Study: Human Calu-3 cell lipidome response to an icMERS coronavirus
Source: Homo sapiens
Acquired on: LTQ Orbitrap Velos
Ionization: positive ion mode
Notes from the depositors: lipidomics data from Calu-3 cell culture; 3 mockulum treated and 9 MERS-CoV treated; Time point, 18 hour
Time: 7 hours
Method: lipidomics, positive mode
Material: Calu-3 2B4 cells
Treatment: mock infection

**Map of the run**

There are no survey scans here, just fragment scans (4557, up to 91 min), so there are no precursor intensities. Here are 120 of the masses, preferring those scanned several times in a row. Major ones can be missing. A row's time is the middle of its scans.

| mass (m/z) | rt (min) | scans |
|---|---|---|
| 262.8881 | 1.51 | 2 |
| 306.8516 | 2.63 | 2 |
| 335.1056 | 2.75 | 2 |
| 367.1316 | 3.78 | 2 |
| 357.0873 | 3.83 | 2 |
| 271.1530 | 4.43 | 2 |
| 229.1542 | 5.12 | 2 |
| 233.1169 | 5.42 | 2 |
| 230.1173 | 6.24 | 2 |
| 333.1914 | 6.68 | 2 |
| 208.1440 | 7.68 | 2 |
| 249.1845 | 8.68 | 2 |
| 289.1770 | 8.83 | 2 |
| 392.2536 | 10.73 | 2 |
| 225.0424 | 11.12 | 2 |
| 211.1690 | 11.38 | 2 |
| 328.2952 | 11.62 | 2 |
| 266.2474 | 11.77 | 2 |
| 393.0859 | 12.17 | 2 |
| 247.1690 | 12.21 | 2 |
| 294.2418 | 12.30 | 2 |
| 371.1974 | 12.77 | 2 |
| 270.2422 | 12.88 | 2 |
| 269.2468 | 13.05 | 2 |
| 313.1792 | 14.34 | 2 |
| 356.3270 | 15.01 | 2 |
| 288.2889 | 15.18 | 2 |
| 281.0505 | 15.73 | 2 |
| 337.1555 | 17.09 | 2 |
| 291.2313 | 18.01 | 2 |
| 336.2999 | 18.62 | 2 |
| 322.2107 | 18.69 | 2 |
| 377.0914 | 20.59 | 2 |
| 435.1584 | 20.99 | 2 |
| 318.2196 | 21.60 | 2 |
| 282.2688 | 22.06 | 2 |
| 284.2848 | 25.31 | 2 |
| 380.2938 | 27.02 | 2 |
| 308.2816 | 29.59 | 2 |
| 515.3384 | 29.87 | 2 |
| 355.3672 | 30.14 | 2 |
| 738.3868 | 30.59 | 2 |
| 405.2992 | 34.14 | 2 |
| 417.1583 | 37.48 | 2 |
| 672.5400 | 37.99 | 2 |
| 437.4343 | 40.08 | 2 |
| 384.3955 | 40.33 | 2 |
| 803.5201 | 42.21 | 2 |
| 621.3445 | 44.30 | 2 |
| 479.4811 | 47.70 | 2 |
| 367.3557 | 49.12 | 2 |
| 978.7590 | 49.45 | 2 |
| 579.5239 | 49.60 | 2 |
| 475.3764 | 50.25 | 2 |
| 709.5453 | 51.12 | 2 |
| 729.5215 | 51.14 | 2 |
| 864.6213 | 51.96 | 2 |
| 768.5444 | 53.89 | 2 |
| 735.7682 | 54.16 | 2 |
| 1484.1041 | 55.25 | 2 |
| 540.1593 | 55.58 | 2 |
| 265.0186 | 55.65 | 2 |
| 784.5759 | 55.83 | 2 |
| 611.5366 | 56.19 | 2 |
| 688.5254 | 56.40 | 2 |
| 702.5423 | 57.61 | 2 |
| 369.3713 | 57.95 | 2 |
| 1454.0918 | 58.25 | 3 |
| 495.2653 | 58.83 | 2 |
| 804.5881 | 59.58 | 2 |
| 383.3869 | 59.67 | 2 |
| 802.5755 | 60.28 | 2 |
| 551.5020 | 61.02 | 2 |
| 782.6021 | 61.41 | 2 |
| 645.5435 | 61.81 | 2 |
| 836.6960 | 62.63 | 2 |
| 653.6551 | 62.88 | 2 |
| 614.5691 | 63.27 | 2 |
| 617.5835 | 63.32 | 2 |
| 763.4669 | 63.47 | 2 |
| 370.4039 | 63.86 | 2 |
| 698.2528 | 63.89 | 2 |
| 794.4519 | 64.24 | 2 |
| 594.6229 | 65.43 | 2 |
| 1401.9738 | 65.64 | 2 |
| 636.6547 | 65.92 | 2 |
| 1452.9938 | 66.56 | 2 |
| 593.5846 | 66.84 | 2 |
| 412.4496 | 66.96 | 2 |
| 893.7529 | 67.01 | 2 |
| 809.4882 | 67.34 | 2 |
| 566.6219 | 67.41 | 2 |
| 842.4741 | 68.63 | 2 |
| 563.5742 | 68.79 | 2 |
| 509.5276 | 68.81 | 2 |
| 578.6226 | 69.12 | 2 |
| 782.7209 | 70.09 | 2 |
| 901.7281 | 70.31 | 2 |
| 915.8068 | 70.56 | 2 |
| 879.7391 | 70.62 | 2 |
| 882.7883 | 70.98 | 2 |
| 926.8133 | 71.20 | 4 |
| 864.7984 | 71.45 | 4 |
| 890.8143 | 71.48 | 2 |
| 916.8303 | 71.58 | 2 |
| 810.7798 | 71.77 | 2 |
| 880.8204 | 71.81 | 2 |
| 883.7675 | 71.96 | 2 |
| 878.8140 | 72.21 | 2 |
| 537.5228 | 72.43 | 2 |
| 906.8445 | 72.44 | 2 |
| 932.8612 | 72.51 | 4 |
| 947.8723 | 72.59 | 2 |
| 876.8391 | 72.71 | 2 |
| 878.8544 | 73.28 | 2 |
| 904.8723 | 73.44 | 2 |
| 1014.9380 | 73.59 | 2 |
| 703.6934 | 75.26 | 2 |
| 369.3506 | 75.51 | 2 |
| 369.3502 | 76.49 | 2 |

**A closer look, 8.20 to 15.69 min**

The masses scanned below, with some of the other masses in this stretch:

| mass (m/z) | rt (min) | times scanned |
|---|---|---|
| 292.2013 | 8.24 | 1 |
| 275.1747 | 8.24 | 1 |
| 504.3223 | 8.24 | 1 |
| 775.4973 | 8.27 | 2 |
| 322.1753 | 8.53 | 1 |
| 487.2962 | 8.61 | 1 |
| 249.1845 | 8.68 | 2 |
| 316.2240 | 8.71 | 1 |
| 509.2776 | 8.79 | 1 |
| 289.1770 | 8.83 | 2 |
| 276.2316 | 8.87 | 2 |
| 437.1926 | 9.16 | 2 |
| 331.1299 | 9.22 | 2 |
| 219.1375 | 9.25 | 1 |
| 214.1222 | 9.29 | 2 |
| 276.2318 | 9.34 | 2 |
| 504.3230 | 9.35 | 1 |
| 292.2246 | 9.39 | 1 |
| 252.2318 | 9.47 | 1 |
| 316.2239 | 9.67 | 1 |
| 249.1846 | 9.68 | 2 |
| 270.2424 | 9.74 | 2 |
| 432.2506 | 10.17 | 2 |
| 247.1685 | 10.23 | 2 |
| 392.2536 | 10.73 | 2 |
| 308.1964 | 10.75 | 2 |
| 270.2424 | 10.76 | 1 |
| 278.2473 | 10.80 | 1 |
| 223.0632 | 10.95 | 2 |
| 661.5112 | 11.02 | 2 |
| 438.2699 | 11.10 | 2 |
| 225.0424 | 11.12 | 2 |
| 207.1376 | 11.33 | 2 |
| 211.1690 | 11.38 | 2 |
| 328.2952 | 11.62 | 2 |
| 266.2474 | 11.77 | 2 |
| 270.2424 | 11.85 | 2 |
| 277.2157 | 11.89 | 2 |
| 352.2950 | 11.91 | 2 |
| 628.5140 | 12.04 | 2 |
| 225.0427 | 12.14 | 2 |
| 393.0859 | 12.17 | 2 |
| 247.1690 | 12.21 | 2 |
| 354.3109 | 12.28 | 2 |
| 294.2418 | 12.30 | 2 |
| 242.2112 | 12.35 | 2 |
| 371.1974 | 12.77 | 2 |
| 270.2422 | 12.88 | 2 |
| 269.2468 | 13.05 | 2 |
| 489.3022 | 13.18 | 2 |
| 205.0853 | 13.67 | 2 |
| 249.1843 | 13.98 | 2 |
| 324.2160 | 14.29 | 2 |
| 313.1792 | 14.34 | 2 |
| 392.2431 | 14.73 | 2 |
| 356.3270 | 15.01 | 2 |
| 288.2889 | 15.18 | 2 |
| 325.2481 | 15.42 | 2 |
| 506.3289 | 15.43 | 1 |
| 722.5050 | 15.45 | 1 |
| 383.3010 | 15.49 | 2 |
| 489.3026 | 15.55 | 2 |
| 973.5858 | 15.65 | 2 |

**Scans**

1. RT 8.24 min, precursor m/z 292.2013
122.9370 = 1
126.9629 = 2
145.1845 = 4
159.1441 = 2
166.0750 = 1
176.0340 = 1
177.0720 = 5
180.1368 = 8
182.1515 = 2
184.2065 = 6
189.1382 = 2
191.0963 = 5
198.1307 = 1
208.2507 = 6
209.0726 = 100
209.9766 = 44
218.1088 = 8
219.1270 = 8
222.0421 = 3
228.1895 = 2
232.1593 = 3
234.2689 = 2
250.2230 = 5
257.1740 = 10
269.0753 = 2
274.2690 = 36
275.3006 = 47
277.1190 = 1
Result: The ion is C16H26N3O2+. This scan alone may not settle the call. Some main peaks are unassigned, so the spectrum may be mixed.

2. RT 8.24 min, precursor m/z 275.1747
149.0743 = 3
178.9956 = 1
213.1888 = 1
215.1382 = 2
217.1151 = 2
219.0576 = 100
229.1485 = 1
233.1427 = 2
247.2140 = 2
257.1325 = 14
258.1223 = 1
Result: Tentative composition C16H23N2O2+. This scan alone may not settle the call. Some main peaks are unassigned, so the spectrum may be mixed.

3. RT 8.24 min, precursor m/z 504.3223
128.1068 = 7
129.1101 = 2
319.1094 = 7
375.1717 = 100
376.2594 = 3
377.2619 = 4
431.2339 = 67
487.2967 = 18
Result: Tentative composition C29H47NO4P+. Confidence 0.59.
Chance of each structure for C29H43O4P [M+NH4]+:
  CC(C)(C)c1cc2c(c(C(C)(C)C)c1)OP(=O)(O)Oc1c(cc(C(C)(C)C)cc1C(C)(C)C)C2 0.47
  none of these 0.53
Fragment ions:
  319.1094 C17H20O4P+
  375.1717 C21H28O4P+
  431.2339 C25H36O4P+
  487.2967 C29H44O4P+

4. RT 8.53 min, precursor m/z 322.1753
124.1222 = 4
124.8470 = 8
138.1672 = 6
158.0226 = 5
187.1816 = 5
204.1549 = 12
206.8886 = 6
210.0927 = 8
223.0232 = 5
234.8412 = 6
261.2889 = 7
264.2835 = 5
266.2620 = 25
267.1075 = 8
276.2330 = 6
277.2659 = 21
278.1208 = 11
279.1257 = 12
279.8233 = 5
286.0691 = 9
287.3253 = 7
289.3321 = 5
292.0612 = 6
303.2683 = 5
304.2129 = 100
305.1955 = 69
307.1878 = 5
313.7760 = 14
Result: Tentative composition C16H24N3O4+. Some main peaks are unassigned, so the spectrum may be mixed.

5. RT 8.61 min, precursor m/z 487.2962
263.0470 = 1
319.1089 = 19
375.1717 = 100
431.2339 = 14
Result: [M+H]+ of C29H43O4P; best candidate, uncertain: CC(C)(C)c1cc2c(c(C(C)(C)C)c1)OP(=O)(O)Oc1c(cc(C(C)(C)C)cc1C(C)(C)C)C2. Confidence 0.54.
Chance of each structure for C29H43O4P [M+H]+:
  CC(C)(C)c1cc2c(c(C(C)(C)C)c1)OP(=O)(O)Oc1c(cc(C(C)(C)C)cc1C(C)(C)C)C2 0.54
  CC(C)(C)c1ccc2c(C(C)(C)C)c1Cc1c(C(C)(C)C)ccc(c1C(C)(C)C)OP(=O)(O)O2 0.04
  COP1(=O)Oc2c(cc(C(C)(C)C)cc2C(C)(C)C)-c2cc(C(C)(C)C)cc(C(C)(C)C)c2O1 0.04
  CC(C)(C)c1cc2c(c(C(C)(C)C)c1)Cc1c(cc(C(C)(C)C)cc1C(C)(C)C)OP(=O)(O)O2 0.04
  none of these 0.34
Fragment ions:
  319.1089 C17H20O4P+
  375.1717 C21H28O4P+
  431.2339 C25H36O4P+

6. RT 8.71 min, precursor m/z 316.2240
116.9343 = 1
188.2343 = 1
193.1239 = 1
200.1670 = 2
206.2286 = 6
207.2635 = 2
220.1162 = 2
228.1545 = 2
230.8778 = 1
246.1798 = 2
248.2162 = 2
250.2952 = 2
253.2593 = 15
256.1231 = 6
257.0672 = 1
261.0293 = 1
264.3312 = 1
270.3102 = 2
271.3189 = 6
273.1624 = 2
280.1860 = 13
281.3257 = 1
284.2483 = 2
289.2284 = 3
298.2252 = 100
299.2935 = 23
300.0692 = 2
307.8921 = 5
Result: The ion is C18H31NNaO2+. Another ion of the same compound would help confirm this. Some main peaks are unassigned, so the spectrum may be mixed.

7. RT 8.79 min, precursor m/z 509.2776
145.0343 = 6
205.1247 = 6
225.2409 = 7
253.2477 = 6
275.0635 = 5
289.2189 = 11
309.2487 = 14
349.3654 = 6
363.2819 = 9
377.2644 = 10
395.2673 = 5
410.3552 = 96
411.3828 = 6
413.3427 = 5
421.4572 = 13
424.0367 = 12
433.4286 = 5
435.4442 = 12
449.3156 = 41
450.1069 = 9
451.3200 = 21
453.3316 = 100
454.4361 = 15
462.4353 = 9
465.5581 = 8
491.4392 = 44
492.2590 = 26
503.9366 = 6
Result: Tentative composition C29H43NaO4P+. Another ion of the same compound would help confirm this.

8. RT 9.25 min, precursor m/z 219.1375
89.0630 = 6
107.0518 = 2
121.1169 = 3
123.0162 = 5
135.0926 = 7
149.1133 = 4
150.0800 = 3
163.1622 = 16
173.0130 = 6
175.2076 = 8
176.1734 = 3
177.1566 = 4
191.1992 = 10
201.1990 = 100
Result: The ion is C14H19O2+. This scan alone may not settle the call. Some main peaks are unassigned, so the spectrum may be mixed.

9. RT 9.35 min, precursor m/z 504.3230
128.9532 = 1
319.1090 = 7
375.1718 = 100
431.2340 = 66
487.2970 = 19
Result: Tentative composition C29H47NO4P+. Confidence 0.59.
Chance of each structure for C29H43O4P [M+NH4]+:
  CC(C)(C)c1cc2c(c(C(C)(C)C)c1)OP(=O)(O)Oc1c(cc(C(C)(C)C)cc1C(C)(C)C)C2 0.47
  none of these 0.53
Fragment ions:
  319.1090 C17H20O4P+
  375.1718 C21H28O4P+
  431.2340 C25H36O4P+
  487.2970 C29H44O4P+

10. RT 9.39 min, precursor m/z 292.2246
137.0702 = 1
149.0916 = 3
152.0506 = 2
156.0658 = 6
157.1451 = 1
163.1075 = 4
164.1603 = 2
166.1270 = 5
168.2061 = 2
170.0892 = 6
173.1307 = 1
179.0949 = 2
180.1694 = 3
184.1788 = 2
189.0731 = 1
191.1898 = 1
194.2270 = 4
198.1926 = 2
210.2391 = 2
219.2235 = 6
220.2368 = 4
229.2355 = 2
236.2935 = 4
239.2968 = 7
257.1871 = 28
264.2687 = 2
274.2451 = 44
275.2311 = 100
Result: Mass differences fit H2O + NH3 to 257.1871. No confident formula. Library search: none.

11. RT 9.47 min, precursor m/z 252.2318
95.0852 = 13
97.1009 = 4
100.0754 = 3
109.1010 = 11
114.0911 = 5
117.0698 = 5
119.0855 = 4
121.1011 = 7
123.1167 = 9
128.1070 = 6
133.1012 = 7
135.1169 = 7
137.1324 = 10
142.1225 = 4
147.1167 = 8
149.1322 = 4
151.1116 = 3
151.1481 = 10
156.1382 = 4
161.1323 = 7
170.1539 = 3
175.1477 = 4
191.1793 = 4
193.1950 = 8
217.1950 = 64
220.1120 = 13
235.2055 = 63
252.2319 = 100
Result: The ion is C16H30NO+. Confidence 0.98.
Fragment ions:
  95.0852 C7H11+
  97.1009 C7H13+
  100.0754 C5H10NO+
  109.1010 C8H13+
  114.0911 C6H12NO+
  117.0698 C9H9+
  119.0855 C9H11+
  121.1011 C9H13+
  123.1167 C9H15+
  128.1070 C7H14NO+
  133.1012 C10H13+
  135.1169 C10H15+
  137.1324 C10H17+
  142.1225 C8H16NO+
  149.1322 C11H17+
  151.1116 C10H15O+
  151.1481 C11H19+
  156.1382 C9H18NO+
  170.1539 C10H20NO+
  175.1477 C13H19+
  191.1793 C14H23+
  193.1950 C14H25+
  217.1950 C16H25+
  235.2055 C16H27O+
  252.2319 C16H30NO+ precursor

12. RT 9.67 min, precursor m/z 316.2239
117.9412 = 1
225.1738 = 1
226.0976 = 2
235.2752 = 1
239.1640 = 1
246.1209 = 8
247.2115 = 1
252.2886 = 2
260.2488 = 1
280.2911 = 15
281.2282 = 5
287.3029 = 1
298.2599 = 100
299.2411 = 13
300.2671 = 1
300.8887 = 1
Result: The ion is C18H31NNaO2+. Another ion of the same compound would help confirm this. Some main peaks are unassigned, so the spectrum may be mixed.

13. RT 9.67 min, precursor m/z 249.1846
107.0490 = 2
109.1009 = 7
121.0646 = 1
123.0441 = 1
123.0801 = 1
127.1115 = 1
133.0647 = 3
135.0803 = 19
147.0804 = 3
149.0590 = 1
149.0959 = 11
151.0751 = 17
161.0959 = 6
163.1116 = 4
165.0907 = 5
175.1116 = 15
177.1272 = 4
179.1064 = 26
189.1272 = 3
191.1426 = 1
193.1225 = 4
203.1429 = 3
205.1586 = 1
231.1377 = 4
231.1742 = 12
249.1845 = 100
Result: Likely formula C16H24O2 ([M+H]+, ion C16H25O2+). Confidence 0.98.
Fragment ions:
  107.0490 C7H7O+
  109.1009 C8H13+
  133.0647 C9H9O+
  135.0803 C9H11O+
  147.0804 C10H11O+
  149.0959 C10H13O+
  151.0751 C9H11O2+
  161.0959 C11H13O+
  163.1116 C11H15O+
  165.0907 C10H13O2+
  175.1116 C12H15O+
  177.1272 C12H17O+
  179.1064 C11H15O2+
  189.1272 C13H17O+
  191.1426 C13H19O+
  193.1225 C12H17O2+
  203.1429 C14H19O+
  205.1586 C14H21O+
  231.1742 C16H23O+
  249.1845 C16H25O2+ precursor

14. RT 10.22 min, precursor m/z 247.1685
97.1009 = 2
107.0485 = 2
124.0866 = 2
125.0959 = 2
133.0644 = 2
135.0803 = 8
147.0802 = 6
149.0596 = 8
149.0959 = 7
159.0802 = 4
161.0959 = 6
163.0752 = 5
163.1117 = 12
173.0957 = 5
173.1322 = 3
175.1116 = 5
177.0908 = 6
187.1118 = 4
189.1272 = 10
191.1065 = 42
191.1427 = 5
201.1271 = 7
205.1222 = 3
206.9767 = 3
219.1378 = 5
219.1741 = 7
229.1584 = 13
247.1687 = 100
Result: Likely formula C16H22O2 ([M+H]+, ion C16H23O2+). Confidence 0.74.
Fragment ions:
  97.1009 C7H13+
  125.0959 C8H13O+
  133.0644 C9H9O+
  135.0803 C9H11O+
  147.0802 C10H11O+
  149.0596 C9H9O2+
  149.0959 C10H13O+
  159.0802 C11H11O+
  161.0959 C11H13O+
  163.0752 C10H11O2+
  163.1117 C11H15O+
  173.0957 C12H13O+
  173.1322 C13H17+
  175.1116 C12H15O+
  177.0908 C11H13O2+
  187.1118 C13H15O+
  189.1272 C13H17O+
  191.1065 C12H15O2+
  191.1427 C13H19O+
  201.1271 C14H17O+
  205.1222 C13H17O2+
  219.1378 C14H19O2+
  219.1741 C15H23O+
  229.1584 C16H21O+
  247.1687 C16H23O2+ precursor

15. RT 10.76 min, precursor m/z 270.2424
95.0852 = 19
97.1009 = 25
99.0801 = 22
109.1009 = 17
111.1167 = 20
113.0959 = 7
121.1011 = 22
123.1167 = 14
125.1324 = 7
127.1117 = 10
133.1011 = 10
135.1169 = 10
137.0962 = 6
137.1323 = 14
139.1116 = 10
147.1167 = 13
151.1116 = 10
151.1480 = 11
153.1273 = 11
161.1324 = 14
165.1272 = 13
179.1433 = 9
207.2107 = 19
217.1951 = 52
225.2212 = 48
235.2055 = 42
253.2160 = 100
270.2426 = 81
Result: The ion is C16H32NO2+. Confidence 0.99.
Fragment ions:
  95.0852 C7H11+
  97.1009 C7H13+
  99.0801 C6H11O+
  109.1009 C8H13+
  111.1167 C8H15+
  113.0959 C7H13O+
  121.1011 C9H13+
  123.1167 C9H15+
  125.1324 C9H17+
  127.1117 C8H15O+
  133.1011 C10H13+
  135.1169 C10H15+
  137.0962 C9H13O+
  137.1323 C10H17+
  139.1116 C9H15O+
  147.1167 C11H15+
  151.1480 C11H19+
  153.1273 C10H17O+
  207.2107 C15H27+
  217.1951 C16H25+
  225.2212 C15H29O+
  235.2055 C16H27O+
  253.2160 C16H29O2+
  270.2426 C16H32NO2+ precursor

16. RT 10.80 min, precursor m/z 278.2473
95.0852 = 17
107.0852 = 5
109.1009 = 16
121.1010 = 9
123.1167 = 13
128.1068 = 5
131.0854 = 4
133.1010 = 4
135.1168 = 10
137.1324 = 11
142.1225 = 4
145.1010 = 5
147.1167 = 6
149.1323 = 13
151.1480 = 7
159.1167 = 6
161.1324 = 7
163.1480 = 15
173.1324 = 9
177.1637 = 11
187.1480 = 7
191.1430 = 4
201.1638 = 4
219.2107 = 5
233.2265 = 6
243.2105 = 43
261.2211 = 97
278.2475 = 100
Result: The ion is C18H32NO+. Confidence 0.99.
Fragment ions:
  95.0852 C7H11+
  107.0852 C8H11+
  109.1009 C8H13+
  121.1010 C9H13+
  123.1167 C9H15+
  128.1068 C7H14NO+
  133.1010 C10H13+
  135.1168 C10H15+
  137.1324 C10H17+
  142.1225 C8H16NO+
  145.1010 C11H13+
  147.1167 C11H15+
  149.1323 C11H17+
  151.1480 C11H19+
  161.1324 C12H17+
  163.1480 C12H19+
  177.1637 C13H21+
  219.2107 C16H27+
  233.2265 C17H29+
  243.2105 C18H27+
  261.2211 C18H29O+
  278.2475 C18H32NO+ precursor

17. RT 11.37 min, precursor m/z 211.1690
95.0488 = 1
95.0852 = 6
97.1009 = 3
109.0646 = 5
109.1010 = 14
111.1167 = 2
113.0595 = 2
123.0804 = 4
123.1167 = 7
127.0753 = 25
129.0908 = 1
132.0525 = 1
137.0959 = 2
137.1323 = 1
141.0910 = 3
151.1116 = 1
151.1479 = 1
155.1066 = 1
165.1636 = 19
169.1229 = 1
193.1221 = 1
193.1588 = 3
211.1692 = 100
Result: Likely formula C13H22O2 ([M+H]+, ion C13H23O2+). Confidence 0.99.
Chance of each structure for C13H22O2 [M+H]+:
  2-heptyl-3,4-dimethyl-2H-furan-5-one, CCCCCCCC1OC(=O)C(C)=C1C 0.17
  5-methyl-3-(5-methylheptyl)furan-2(5H)-one, CCC(C)CCCCC1=CC(C)OC1=O 0.04
  3-nonylideneoxolan-2-one, CCCCCCCCC=C1CCOC1=O 0.03
  none of these 0.76
Fragment ions:
  95.0488 C6H7O+
  95.0852 C7H11+
  97.1009 C7H13+
  109.0646 C7H9O+
  109.1010 C8H13+
  111.1167 C8H15+
  113.0595 C6H9O2+
  123.0804 C8H11O+
  123.1167 C9H15+
  127.0753 C7H11O2+
  137.0959 C9H13O+
  141.0910 C8H13O2+
  151.1116 C10H15O+
  151.1479 C11H19+
  155.1066 C9H15O2+
  165.1636 C12H21+
  193.1588 C13H21O+
  211.1692 C13H23O2+ precursor

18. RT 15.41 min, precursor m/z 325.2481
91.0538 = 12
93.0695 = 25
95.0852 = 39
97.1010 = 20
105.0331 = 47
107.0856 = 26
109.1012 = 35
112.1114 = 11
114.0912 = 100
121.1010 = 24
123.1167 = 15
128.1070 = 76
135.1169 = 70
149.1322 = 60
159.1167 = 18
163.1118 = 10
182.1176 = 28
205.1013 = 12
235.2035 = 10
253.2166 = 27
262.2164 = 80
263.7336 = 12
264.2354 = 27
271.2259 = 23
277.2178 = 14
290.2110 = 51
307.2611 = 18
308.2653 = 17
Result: Tentative composition C18H33N2O3+. This scan alone may not settle the call. Confidence 0.80.
Fragment ions:
  91.0538 C7H7+
  93.0695 C7H9+
  95.0852 C7H11+
  97.1010 C7H13+
  105.0331 C7H5O+
  107.0856 C8H11+
  109.1012 C8H13+
  112.1114 C7H14N+
  114.0912 C6H12NO+
  121.1010 C9H13+
  123.1167 C9H15+
  128.1070 C7H14NO+
  135.1169 C10H15+
  149.1322 C11H17+
  159.1167 C12H15+
  163.1118 C11H15O+
  182.1176 C10H16NO2+
  253.2166 C16H29O2+
  262.2164 C17H28NO+
  271.2259 C16H31O3+
  290.2110 C18H28NO2+

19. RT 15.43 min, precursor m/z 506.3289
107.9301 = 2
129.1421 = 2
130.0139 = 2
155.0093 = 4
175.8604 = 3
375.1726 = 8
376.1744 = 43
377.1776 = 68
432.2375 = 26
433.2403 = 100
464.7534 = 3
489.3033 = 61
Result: Mass differences fit NH3 to 489.3033. Formula candidates: C29H48NO4S+ 0.68; C23H49NNaO9+ 0.24. Under C29H48NO4S+: assigned ions: 489.3033 C29H45O4S+, 433.2403 C25H37O4S+, 377.1776 C21H29O4S+. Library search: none.

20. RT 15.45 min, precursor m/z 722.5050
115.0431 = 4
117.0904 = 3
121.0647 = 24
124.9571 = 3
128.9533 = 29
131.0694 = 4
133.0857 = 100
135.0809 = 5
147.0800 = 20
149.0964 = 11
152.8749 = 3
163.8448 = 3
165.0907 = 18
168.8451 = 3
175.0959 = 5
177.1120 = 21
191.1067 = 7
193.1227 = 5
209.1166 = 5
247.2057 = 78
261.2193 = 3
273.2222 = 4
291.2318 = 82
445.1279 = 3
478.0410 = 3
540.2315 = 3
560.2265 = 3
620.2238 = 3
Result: [M+NH4]+ of C37H68O12; a weak lead is CCCCCCCCCc1ccc(OCCOCCOCCOCCOCCOCCOCCOCCOCCOCCOCCO)cc1 or something close to it. Confidence 0.52.
Chance of each structure for C37H68O12 [M+NH4]+:
  CCCCCCCCCc1ccc(OCCOCCOCCOCCOCCOCCOCCOCCOCCOCCOCCO)cc1 0.39
  CCCCCCC(C)(C)c1ccc(OCCOCCOCCOCCOCCOCCOCCOCCOCCOCCOCCO)cc1 0.05
  CCC(C)CCC(CC)c1ccc(OCCOCCOCCOCCOCCOCCOCCOCCOCCOCCOCCO)cc1 0.05
  CCCCCC(C)(CC)c1ccc(OCCOCCOCCOCCOCCOCCOCCOCCOCCOCCOCCO)cc1 0.04
  none of these 0.47
Fragment ions:
  121.0647 C8H9O+
  133.0857 C6H13O3+
  135.0809 C9H11O+
  147.0800 C10H11O+
  149.0964 C10H13O+
  165.0907 C10H13O2+
  175.0959 C8H15O4+
  177.1120 C8H17O4+
  191.1067 C12H15O2+
  193.1227 C12H17O2+
  209.1166 C12H17O3+
  247.2057 C17H27O+
  291.2318 C19H31O2+

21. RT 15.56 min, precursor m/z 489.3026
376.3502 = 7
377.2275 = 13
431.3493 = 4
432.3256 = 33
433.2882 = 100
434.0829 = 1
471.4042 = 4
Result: Tentative composition C29H44O4P+. The selected precursor is its M+2 isotope peak.

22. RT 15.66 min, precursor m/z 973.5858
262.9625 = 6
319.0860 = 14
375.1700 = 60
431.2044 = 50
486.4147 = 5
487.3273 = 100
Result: Tentative composition C58H87O8P2+. This scan alone may not settle the call. Confidence 0.82.
Fragment ions:
  319.0860 C13H21O5P2+

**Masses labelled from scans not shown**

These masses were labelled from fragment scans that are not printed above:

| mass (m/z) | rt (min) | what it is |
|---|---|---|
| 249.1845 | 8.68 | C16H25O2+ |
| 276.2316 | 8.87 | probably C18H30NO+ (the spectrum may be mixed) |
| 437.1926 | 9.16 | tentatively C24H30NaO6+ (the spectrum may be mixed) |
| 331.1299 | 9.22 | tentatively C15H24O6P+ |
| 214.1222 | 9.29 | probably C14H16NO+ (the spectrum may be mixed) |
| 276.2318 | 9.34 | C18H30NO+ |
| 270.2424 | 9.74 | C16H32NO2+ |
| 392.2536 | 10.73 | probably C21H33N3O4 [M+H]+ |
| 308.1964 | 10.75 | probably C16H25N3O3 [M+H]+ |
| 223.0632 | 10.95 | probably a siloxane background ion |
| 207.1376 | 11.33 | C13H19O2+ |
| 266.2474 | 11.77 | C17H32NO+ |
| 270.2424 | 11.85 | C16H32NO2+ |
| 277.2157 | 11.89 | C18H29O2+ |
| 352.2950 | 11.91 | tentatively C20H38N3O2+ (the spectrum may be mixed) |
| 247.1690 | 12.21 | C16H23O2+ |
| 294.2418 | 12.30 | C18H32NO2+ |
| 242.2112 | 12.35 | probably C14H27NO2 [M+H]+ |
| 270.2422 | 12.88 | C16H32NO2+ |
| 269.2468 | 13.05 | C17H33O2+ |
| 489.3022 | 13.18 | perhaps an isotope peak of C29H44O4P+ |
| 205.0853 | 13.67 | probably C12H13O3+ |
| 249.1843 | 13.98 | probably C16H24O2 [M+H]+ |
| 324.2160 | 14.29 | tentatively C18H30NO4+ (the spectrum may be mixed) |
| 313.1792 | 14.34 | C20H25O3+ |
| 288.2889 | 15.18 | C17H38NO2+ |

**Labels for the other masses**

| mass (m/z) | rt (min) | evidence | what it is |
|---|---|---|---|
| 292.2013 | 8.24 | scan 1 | probably C16H26N3O2+ (the spectrum may be mixed) |
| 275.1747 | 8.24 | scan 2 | tentatively C16H23N2O2+ (the spectrum may be mixed) |
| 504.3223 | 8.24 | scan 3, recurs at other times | tentatively C29H47NO4P+ (perhaps background, or a peak's tail) |
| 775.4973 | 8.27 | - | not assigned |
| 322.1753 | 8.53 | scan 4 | tentatively C16H24N3O4+ (the spectrum may be mixed) |
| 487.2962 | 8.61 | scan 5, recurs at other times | tentatively CC(C)(C)c1cc2c(c(C(C)(C)C)c1)OP(=O)(O)Oc1c(cc(C(C)(C)C)cc1C(C)(C)C)C2, C29H43O4P [M+H]+, usually a lab contaminant (perhaps background, or a peak's tail) |
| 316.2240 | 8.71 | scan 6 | probably C18H31NNaO2+ (the spectrum may be mixed) |
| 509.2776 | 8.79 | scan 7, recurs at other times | tentatively C29H43NaO4P+ (perhaps background, or a peak's tail) |
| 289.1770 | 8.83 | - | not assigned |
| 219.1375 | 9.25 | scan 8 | probably C14H19O2+ (the spectrum may be mixed) |
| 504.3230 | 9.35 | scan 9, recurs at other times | tentatively C29H47NO4P+ (perhaps background, or a peak's tail) |
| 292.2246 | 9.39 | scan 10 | not assigned |
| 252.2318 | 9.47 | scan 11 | C16H30NO+ |
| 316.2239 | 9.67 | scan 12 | probably C18H31NNaO2+ (the spectrum may be mixed) |
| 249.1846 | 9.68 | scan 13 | probably C16H24O2 [M+H]+ |
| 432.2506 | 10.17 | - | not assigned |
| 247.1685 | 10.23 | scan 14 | probably C16H22O2 [M+H]+ |
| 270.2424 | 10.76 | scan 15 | C16H32NO2+ |
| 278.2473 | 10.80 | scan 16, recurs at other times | C18H32NO+ (perhaps background, or a peak's tail) |
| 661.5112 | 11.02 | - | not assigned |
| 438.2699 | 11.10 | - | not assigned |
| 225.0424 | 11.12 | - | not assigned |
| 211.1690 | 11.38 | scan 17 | probably C13H22O2 [M+H]+ |
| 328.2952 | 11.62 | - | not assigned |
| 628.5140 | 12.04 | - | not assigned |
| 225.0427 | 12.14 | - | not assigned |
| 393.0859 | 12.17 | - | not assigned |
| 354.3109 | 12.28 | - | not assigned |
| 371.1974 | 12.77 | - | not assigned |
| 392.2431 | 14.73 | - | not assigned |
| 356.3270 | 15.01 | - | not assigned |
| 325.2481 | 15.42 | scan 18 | tentatively C18H33N2O3+ |
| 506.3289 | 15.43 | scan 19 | not assigned |
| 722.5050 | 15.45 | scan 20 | tentatively CCCCCCCCCc1ccc(OCCOCCOCCOCCOCCOCCOCCOCCOCCOCCOCCO)cc1 or an isomer, C37H68O12 [M+NH4]+, usually a lab contaminant |
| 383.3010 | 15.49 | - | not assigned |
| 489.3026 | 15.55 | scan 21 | perhaps an isotope peak of C29H44O4P+ |
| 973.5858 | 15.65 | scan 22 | tentatively C58H87O8P2+ |